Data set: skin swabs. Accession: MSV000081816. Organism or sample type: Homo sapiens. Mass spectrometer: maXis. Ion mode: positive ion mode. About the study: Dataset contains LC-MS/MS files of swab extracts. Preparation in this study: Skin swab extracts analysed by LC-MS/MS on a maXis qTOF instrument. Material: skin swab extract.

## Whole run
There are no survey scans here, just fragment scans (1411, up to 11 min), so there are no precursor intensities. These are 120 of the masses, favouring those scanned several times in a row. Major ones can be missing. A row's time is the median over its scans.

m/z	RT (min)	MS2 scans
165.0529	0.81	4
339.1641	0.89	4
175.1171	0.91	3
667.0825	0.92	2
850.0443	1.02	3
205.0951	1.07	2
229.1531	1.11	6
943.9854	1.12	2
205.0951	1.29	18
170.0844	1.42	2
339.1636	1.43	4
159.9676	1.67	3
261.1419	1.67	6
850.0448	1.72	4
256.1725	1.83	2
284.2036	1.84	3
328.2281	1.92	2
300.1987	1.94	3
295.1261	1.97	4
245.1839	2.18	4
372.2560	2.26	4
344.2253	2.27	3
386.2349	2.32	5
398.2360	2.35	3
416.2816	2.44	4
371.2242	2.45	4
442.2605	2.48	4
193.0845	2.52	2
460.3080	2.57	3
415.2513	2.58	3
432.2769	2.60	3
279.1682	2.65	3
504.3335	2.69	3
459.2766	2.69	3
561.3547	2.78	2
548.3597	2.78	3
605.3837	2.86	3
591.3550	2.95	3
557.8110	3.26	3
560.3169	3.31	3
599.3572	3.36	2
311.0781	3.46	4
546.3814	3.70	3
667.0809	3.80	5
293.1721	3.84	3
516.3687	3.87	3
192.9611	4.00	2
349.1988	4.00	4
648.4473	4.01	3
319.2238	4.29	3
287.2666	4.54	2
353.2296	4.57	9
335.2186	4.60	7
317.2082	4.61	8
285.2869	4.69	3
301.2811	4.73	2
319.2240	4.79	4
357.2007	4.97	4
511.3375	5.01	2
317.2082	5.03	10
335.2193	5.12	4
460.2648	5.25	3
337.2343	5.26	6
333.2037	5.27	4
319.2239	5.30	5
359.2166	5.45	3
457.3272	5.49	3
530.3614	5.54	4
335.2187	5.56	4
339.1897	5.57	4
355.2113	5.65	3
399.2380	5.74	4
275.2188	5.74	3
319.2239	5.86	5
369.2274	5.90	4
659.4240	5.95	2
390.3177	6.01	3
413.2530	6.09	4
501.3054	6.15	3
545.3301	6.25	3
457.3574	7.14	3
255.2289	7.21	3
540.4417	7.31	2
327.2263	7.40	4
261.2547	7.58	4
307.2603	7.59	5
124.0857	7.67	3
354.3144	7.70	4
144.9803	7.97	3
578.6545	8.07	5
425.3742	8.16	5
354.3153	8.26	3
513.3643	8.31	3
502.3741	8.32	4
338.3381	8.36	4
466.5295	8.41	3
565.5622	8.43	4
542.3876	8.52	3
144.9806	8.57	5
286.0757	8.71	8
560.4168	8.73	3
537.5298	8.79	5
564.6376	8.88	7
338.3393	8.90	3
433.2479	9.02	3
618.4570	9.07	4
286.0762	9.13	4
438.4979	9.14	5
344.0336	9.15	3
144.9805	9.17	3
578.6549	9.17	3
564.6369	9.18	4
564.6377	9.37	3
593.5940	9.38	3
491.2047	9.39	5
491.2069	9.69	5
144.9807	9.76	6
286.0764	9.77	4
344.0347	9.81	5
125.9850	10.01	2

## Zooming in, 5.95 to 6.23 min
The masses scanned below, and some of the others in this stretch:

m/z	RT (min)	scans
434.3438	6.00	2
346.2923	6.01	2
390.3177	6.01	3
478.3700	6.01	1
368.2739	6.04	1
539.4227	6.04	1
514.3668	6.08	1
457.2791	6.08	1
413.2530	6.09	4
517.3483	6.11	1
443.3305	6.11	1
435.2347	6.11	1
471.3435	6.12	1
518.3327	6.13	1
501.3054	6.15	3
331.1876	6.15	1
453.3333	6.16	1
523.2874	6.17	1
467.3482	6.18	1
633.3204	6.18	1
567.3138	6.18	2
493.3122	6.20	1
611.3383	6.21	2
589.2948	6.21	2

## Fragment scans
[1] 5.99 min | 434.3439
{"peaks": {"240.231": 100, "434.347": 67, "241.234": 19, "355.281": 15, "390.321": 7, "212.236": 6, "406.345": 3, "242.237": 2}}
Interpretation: Ion C23H48NO6+, likely [M+H]+ of C23H47NO6; structure open. Confidence 0.83.
Candidates for C23H47NO6 [M+H]+, with the chance of each:
CCCCCCCCCCCCN(C=O)CCOCCOCCOCCOCCO (in silico) 23%
none of these 77%
Fragment ions:
212.236 C14H30N+
240.231 C15H30NO+ (loss of C8H18O5)
355.281 C21H39O4+
390.321 C21H44NO5+ (loss of C2H4O)
434.347 C23H48NO6+ precursor

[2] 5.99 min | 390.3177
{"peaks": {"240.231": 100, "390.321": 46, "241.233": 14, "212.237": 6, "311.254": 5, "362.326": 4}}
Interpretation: Best ion formula, uncertain: C21H44NO5+. A better scan would help confirm this. Confidence 0.71.
Candidates for C21H43NO5 [M+H]+, with the chance of each:
CCCCCCCCCCCCN(C=O)CCOCCOCCOCCO (in silico) 14%
none of these 86%
Fragment ions:
212.237 C14H30N+ (loss of C7H14O5)
240.231 C15H30NO+ (loss of C6H14O4)
311.254 C19H35O3+
362.326 C20H44NO4+ (loss of CO)
390.321 C21H44NO5+ precursor

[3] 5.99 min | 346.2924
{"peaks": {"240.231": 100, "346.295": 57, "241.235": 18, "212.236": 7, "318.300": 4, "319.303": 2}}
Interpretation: Ion C19H40NO4+, likely [M+H]+ of C19H39NO4; structure open. Confidence 0.82.
Candidates for C19H39NO4 [M+H]+, with the chance of each:
CCCCCCCCCCCCN(C=O)CCOCCOCCO (in silico) 15%
none of these 85%
Fragment ions:
212.236 C14H30N+ (loss of C5H10O4)
240.231 C15H30NO+ (loss of C4H10O3)
318.300 C18H40NO3+ (loss of CO)
346.295 C19H40NO4+ precursor

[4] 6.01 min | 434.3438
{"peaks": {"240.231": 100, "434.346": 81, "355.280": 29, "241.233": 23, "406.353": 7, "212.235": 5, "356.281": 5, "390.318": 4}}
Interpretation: Ion C23H48NO6+, likely [M+H]+ of C23H47NO6; structure open. Confidence 0.82.
Candidates for C23H47NO6 [M+H]+, with the chance of each:
CCCCCCCCCCCCN(C=O)CCOCCOCCOCCOCCO (in silico) 23%
none of these 77%
Fragment ions:
212.235 C14H30N+
240.231 C15H30NO+ (loss of C8H18O5)
355.280 C21H39O4+
390.318 C21H44NO5+ (loss of C2H4O)
406.353 C22H48NO5+ (loss of CO)
434.346 C23H48NO6+ precursor

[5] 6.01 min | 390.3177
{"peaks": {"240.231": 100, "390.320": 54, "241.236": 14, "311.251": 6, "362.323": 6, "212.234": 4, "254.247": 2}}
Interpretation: Ion C21H44NO5+, likely [M+H]+ of C21H43NO5; structure open. A better scan would help confirm this. Confidence 0.74.
Candidates for C21H43NO5 [M+H]+, with the chance of each:
CCCCCCCCCCCCN(C=O)CCOCCOCCOCCO (in silico) 16%
none of these 84%
Fragment ions:
212.234 C14H30N+ (loss of C7H14O5)
240.231 C15H30NO+ (loss of C6H14O4)
362.323 C20H44NO4+ (loss of CO)
390.320 C21H44NO5+ precursor

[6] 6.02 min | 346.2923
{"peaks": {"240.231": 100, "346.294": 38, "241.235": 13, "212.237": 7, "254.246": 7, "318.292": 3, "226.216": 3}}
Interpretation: Candidate ion formulas, none certain: C19H40NO4+ 0.14. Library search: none.

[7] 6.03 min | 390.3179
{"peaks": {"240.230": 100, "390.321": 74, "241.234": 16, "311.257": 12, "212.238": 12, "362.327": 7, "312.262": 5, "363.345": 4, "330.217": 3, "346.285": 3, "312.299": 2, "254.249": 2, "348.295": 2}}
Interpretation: Ion C21H44NO5+, likely [M+H]+ of C21H43NO5; structure open. A better scan would help confirm this. Confidence 0.75.
Candidates for C21H43NO5 [M+H]+, with the chance of each:
CCCCCCCCCCCCN(C=O)CCOCCOCCOCCO (in silico) 16%
none of these 84%
Fragment ions:
212.238 C14H30N+ (loss of C7H14O5)
240.230 C15H30NO+ (loss of C6H14O4)
311.257 C19H35O3+
362.327 C20H44NO4+ (loss of CO)
390.321 C21H44NO5+ precursor

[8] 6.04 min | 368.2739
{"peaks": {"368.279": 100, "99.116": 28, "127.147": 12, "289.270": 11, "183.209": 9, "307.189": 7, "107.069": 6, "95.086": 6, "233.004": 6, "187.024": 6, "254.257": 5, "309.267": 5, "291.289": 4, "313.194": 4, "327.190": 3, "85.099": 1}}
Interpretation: Comes out with scan 3, and together they fit one molecule, C19H39NO4, as [M+H]+ there and [M+Na]+ here. That would make the ion C19H39NNaO4+.
Fragment ions:
95.086 C7H11+
99.116 C7H15+
107.069 C4H11O3+
127.147 C9H19+
183.209 C13H27+ (loss of C6H12NNaO4)
289.270 C17H37O3+ (loss of C2H2NNaO)
368.279 C19H39NNaO4+ precursor

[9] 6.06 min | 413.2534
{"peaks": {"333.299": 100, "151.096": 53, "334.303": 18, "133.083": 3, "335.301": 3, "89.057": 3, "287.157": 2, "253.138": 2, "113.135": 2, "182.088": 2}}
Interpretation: Best ion formula, uncertain: C19H41O7S+. A better scan would help confirm this. Confidence 0.57.
Candidates for C19H40O7S [M+H]+, with the chance of each:
2-[2-(2-tridecoxyethoxy)ethoxy]ethyl hydrogen sulfate, CCCCCCCCCCCCCOCCOCCOCCOS(=O)(=O)O 26%
none of these 74%
Fragment ions:
151.096 C6H15O4+
333.299 C19H41O4+ (loss of SO3)

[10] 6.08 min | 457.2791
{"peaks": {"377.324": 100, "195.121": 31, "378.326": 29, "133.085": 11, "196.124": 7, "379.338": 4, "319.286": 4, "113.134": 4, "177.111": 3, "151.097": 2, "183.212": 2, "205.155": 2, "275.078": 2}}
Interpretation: [M+H]+ of C21H44O8S; a weak lead is CCCCCCCCCCCCCOCCOCCOCCOCCOS(=O)(=O)O or something close to it. Confidence 0.62. Class: Organic sulfuric acids and derivatives.
Fragment ions:
133.085 C6H13O3+
377.324 C21H45O5+ (loss of SO3)

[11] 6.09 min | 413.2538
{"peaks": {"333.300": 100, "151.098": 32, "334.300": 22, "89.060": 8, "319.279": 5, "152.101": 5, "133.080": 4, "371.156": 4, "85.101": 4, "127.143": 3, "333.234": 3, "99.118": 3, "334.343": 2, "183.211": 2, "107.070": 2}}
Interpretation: [M+H]+ of C19H40O7S; a weak lead is 2-[2-(2-tridecoxyethoxy)ethoxy]ethyl hydrogen sulfate, CCCCCCCCCCCCCOCCOCCOCCOS(=O)(=O)O or something close to it. Confidence 0.54. Class: Organic sulfuric acids and derivatives. A better scan would help confirm this.
Fragment ions:
89.060 C4H9O2+
151.098 C6H15O4+
333.300 C19H41O4+ (loss of SO3)

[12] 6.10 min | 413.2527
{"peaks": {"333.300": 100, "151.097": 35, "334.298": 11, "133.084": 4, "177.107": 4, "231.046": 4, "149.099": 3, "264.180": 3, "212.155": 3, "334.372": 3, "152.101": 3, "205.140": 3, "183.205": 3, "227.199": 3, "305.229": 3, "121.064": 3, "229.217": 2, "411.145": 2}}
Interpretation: [M+H]+ of C19H40O7S; a weak lead is 2-[2-(2-tridecoxyethoxy)ethoxy]ethyl hydrogen sulfate, CCCCCCCCCCCCCOCCOCCOCCOS(=O)(=O)O or something close to it. A better scan would help confirm this. Confidence 0.52.
Fragment ions:
151.097 C6H15O4+
333.300 C19H41O4+ (loss of SO3)

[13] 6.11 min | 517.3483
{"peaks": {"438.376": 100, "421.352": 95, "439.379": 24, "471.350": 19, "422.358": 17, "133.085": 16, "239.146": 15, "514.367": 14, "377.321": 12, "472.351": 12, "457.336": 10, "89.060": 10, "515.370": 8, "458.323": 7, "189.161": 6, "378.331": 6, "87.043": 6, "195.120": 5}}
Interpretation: Ion formula C31H49O6+; adduct and structure open. A better scan would help confirm this. Some main peaks are unassigned, so the spectrum may be mixed.

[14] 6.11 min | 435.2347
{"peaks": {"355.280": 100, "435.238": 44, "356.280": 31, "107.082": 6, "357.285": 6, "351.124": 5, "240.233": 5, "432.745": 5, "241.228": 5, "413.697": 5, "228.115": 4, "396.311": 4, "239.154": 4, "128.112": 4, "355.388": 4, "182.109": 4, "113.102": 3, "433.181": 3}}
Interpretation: Comes out with scan 11, and together they fit one molecule, C19H40O7S, as [M+H]+ there and [M+Na]+ here. [M+Na]+ of C19H40O7S; a weak lead is 2-[2-(2-tridecoxyethoxy)ethoxy]ethyl hydrogen sulfate, CCCCCCCCCCCCCOCCOCCOCCOS(=O)(=O)O or something close to it. A better scan would help confirm this. Confidence 0.70.
Fragment ions:
355.280 C19H40NaO4+ (loss of SO3)
435.238 C19H40NaO7S+ precursor

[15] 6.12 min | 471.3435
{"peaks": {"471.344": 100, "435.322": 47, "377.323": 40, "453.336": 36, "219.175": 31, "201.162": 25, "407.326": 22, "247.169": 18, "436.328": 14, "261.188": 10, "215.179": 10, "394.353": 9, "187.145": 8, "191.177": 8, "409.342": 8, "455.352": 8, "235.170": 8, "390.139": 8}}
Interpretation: Ion C30H47O4+, likely [M+H]+ of C30H46O4; structure open. Confidence 0.80. Class: Prenol lipids.
Candidates, with the chance of each:
C=C(C)C1CCC2(C(=O)O)CCC3(C)C(CCC4C5(C)CCC(=O)C(C)(C)C5C(O)CC43C)C12 as [M+H]+ 44%
Asiatic Acid, CC1CCC2(C(=O)O)CCC3(C)C(=CCC4C5(C)CC(O)C(O)C(C)(CO)C5CCC43C)C2C1C as [M+H-H2O]+ 12%
CC1(C)CCC2(C(=O)O)CCC3(C)C(=CCC4C5(C)CCC(=O)C(C)(CO)C5CCC43C)C2C1 as [M+H]+ 9%
none of these 35%
Fragment ions:
201.162 C15H21+
215.179 C16H23+
219.175 C15H23O+
235.170 C15H23O2+
247.169 C16H23O2+
377.323 C28H41+ (loss of C2H6O4)
407.326 C29H43O+ (loss of CH2O2 + H2O)
409.342 C29H45O+ (loss of CH2O3)
435.322 C30H43O2+ (loss of 2 H2O)
453.336 C30H45O3+ (loss of H2O)
471.344 C30H47O4+ precursor

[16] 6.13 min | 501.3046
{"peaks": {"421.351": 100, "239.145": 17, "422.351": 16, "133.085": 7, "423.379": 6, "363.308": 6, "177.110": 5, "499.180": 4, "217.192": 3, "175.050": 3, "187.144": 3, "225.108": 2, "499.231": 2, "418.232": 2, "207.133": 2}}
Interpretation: [M+H]+ of C23H48O9S; a weak lead is CCCCCCCCCCCCCOCCOCCOCCOCCOCCOS(=O)(=O)O or something close to it. Confidence 0.56. Class: Organic sulfuric acids and derivatives. A better scan would help confirm this.
Fragment ions:
133.085 C6H13O3+
363.308 C20H43O5+ (loss of C3H6O4S)
421.351 C23H49O6+ (loss of SO3)

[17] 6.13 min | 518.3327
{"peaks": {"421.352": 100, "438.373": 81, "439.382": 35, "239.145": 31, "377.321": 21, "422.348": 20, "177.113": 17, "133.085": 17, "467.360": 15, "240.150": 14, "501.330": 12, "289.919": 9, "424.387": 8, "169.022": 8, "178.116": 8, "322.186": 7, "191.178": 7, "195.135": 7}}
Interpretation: Elutes with scan 16, and together they fit one molecule, C23H48O9S, as [M+H]+ there and [M+NH4]+ here. [M+NH4]+ of C23H48O9S; a weak lead is CCCCCCCCCCCCCOCCOCCOCCOCCOCCOS(=O)(=O)O or something close to it. Confidence 0.59.
Fragment ions:
133.085 C6H13O3+
177.113 C8H17O4+
191.178 C14H23+
377.321 C21H45O5+ (loss of C2H7NO4S)
421.352 C23H49O6+ (loss of H3NO3S)
422.348 C22H48NO6+ (loss of CH4O3S)

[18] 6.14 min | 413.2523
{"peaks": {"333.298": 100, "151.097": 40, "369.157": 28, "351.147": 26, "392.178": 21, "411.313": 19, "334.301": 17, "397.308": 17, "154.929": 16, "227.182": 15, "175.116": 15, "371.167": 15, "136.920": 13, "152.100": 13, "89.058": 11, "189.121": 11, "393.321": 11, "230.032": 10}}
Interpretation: Best ion formula, uncertain: C19H41O7S+. A better scan would help confirm this.

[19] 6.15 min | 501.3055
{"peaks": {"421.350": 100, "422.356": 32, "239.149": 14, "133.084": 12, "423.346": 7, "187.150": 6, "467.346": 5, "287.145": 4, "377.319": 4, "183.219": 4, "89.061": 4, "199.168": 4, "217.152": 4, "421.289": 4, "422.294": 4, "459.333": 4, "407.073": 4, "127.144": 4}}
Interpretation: Ion C23H49O9S+, likely [M+H]+ of C23H48O9S; structure open. Another ion of the same compound would help confirm this. Confidence 0.80.
Fragment ions:
133.084 C6H13O3+
421.350 C23H49O6+ (loss of SO3)

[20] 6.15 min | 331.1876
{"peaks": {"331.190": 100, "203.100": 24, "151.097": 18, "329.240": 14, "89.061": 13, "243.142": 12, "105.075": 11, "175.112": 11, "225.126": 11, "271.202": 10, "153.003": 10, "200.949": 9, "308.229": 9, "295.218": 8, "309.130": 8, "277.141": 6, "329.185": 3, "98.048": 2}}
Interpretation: Best ion formula, uncertain: C20H27O4+. A better scan would help confirm this.

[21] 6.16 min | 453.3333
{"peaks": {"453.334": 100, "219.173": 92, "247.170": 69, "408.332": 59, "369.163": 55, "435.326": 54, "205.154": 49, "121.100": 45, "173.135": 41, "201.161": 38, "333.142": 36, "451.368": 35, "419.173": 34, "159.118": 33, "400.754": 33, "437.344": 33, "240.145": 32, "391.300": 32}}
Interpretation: Best ion formula, uncertain: C30H45O3+. A better scan would help confirm this. Some main peaks are unassigned, so the spectrum may be mixed.

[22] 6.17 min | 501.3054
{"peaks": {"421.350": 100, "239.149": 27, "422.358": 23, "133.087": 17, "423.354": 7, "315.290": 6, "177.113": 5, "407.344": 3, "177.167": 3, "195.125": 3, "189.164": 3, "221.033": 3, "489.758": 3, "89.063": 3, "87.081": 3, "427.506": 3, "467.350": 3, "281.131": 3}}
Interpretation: [M+H]+ of C23H48O9S; a weak lead is CCCCCCCCCCCCCOCCOCCOCCOCCOCCOS(=O)(=O)O or something close to it. Confidence 0.61.
Fragment ions:
133.087 C6H13O3+
177.113 C8H17O4+
315.290 C19H39O3+ (loss of C4H10O6S)
421.350 C23H49O6+ (loss of SO3)

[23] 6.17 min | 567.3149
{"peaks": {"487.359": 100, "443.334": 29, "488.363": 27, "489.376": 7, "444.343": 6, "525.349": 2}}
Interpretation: Likely CCCCCCCCCCCCCOCCOCCOCCOCCOCCOCCOS(=O)(=O)O or a close isomer (C25H52O10S, [M+Na]+). Confidence 0.71.
Fragment ions:
443.334 C23H48NaO6+ (loss of C2H4O4S)
487.359 C25H52NaO7+ (loss of SO3)

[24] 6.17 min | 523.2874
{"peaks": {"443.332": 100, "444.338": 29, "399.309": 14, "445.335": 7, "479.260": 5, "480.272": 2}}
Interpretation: Comes out with scan 16, and the two masses fit one molecule, C23H48O9S, as [M+H]+ there and [M+Na]+ here. [M+Na]+ of C23H48O9S; a weak lead is CCCCCCCCCCCCCOCCOCCOCCOCCOCCOS(=O)(=O)O or something close to it. Confidence 0.63.
Fragment ions:
399.309 C21H44NaO5+ (loss of C2H4O4S)
443.332 C23H48NaO6+ (loss of SO3)
479.260 C21H44NaO8S+ (loss of C2H4O)

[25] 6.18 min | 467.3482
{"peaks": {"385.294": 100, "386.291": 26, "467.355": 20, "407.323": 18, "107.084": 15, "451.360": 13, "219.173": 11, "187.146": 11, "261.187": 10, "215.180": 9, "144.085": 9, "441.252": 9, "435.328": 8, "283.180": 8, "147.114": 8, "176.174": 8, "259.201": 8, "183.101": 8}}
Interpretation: Best ion formula, uncertain: C31H47O3+. A better scan would help confirm this. Some main peaks are unassigned, so the spectrum may be mixed.

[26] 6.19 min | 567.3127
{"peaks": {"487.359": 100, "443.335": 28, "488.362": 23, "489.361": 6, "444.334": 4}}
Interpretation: Likely CCCCCCCCCCCCCOCCOCCOCCOCCOCCOCCOS(=O)(=O)O or a close isomer (C25H52O10S, [M+Na]+). Confidence 0.72.
Fragment ions:
443.335 C23H48NaO6+ (loss of C2H4O4S)
487.359 C25H52NaO7+ (loss of SO3)

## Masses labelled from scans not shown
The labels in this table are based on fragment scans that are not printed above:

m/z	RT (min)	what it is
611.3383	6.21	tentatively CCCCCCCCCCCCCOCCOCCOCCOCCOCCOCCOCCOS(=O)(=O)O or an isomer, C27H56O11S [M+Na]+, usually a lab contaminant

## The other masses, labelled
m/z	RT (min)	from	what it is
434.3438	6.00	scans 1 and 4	probably C23H47NO6 [M+H]+
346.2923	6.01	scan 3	probably C19H39NO4 [M+H]+
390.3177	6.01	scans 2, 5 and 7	probably C21H43NO5 [M+H]+
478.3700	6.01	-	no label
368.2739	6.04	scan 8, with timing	probably [M+Na]+ of the molecule that gives 346.2923 (C19H39NO4)
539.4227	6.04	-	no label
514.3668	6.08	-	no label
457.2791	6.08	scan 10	tentatively CCCCCCCCCCCCCOCCOCCOCCOCCOS(=O)(=O)O or an isomer, C21H44O8S [M+H]+, usually a lab contaminant
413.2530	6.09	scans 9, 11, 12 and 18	tentatively 2-[2-(2-tridecoxyethoxy)ethoxy]ethyl hydrogen sulfate or an isomer, C19H40O7S [M+H]+, usually a lab contaminant
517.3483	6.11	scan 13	probably C31H49O6+ (the spectrum may be mixed)
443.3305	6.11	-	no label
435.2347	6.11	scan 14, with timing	probably [M+Na]+ of the molecule that gives 413.2530 (C19H40O7S), usually a lab contaminant
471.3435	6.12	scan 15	probably C30H46O4 [M+H]+
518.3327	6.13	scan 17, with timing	probably [M+NH4]+ of the molecule that gives 501.3054 (tentatively CCCCCCCCCCCCCOCCOCCOCCOCCOCCOS(=O)(=O)O or an isomer), usually a lab contaminant
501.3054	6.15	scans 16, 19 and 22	tentatively CCCCCCCCCCCCCOCCOCCOCCOCCOCCOS(=O)(=O)O or an isomer, C23H48O9S [M+H]+, usually a lab contaminant
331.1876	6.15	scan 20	tentatively C20H27O4+
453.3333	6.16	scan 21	tentatively C30H45O3+ (the spectrum may be mixed)
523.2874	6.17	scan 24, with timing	probably [M+Na]+ of the molecule that gives 501.3054 (tentatively CCCCCCCCCCCCCOCCOCCOCCOCCOCCOS(=O)(=O)O or an isomer), usually a lab contaminant
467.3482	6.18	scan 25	tentatively C31H47O3+ (the spectrum may be mixed)
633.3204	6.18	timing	probably [M+2Na-H]+ of the molecule that gives 611.3383 (C27H56O11S), usually a lab contaminant
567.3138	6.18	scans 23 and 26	likely CCCCCCCCCCCCCOCCOCCOCCOCCOCCOCCOS(=O)(=O)O or an isomer, C25H52O10S [M+Na]+, usually a lab contaminant
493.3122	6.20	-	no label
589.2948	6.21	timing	probably [M+2Na-H]+ of the molecule that gives 567.3138 (likely CCCCCCCCCCCCCOCCOCCOCCOCCOCCOCCOS(=O)(=O)O or an isomer), usually a lab contaminant

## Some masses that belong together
- At 6.01 min, 2 masses probably come from one molecule, C19H39NO4: 346.2923 [M+H]+ and 368.2739 [M+Na]+.
- At 6.09 min, 2 masses probably come from one molecule, tentatively 2-[2-(2-tridecoxyethoxy)ethoxy]ethyl hydrogen sulfate or an isomer (C19H40O7S), usually a lab contaminant: 413.2530 [M+H]+ and 435.2347 [M+Na]+.
- At 6.15 min, 3 masses probably come from one molecule, tentatively CCCCCCCCCCCCCOCCOCCOCCOCCOCCOS(=O)(=O)O or an isomer (C23H48O9S), usually a lab contaminant: 501.3054 [M+H]+, 523.2874 [M+Na]+ and 518.3327 [M+NH4]+.
- At 6.18 min, 2 masses probably come from one molecule, likely CCCCCCCCCCCCCOCCOCCOCCOCCOCCOCCOS(=O)(=O)O or an isomer (C25H52O10S), usually a lab contaminant: 567.3138 [M+Na]+ and 589.2948 [M+2Na-H]+.
- At 6.21 min, 2 masses probably come from one molecule, tentatively CCCCCCCCCCCCCOCCOCCOCCOCCOCCOCCOCCOS(=O)(=O)O or an isomer (C27H56O11S), usually a lab contaminant: 611.3383 [M+Na]+ and 633.3204 [M+2Na-H]+.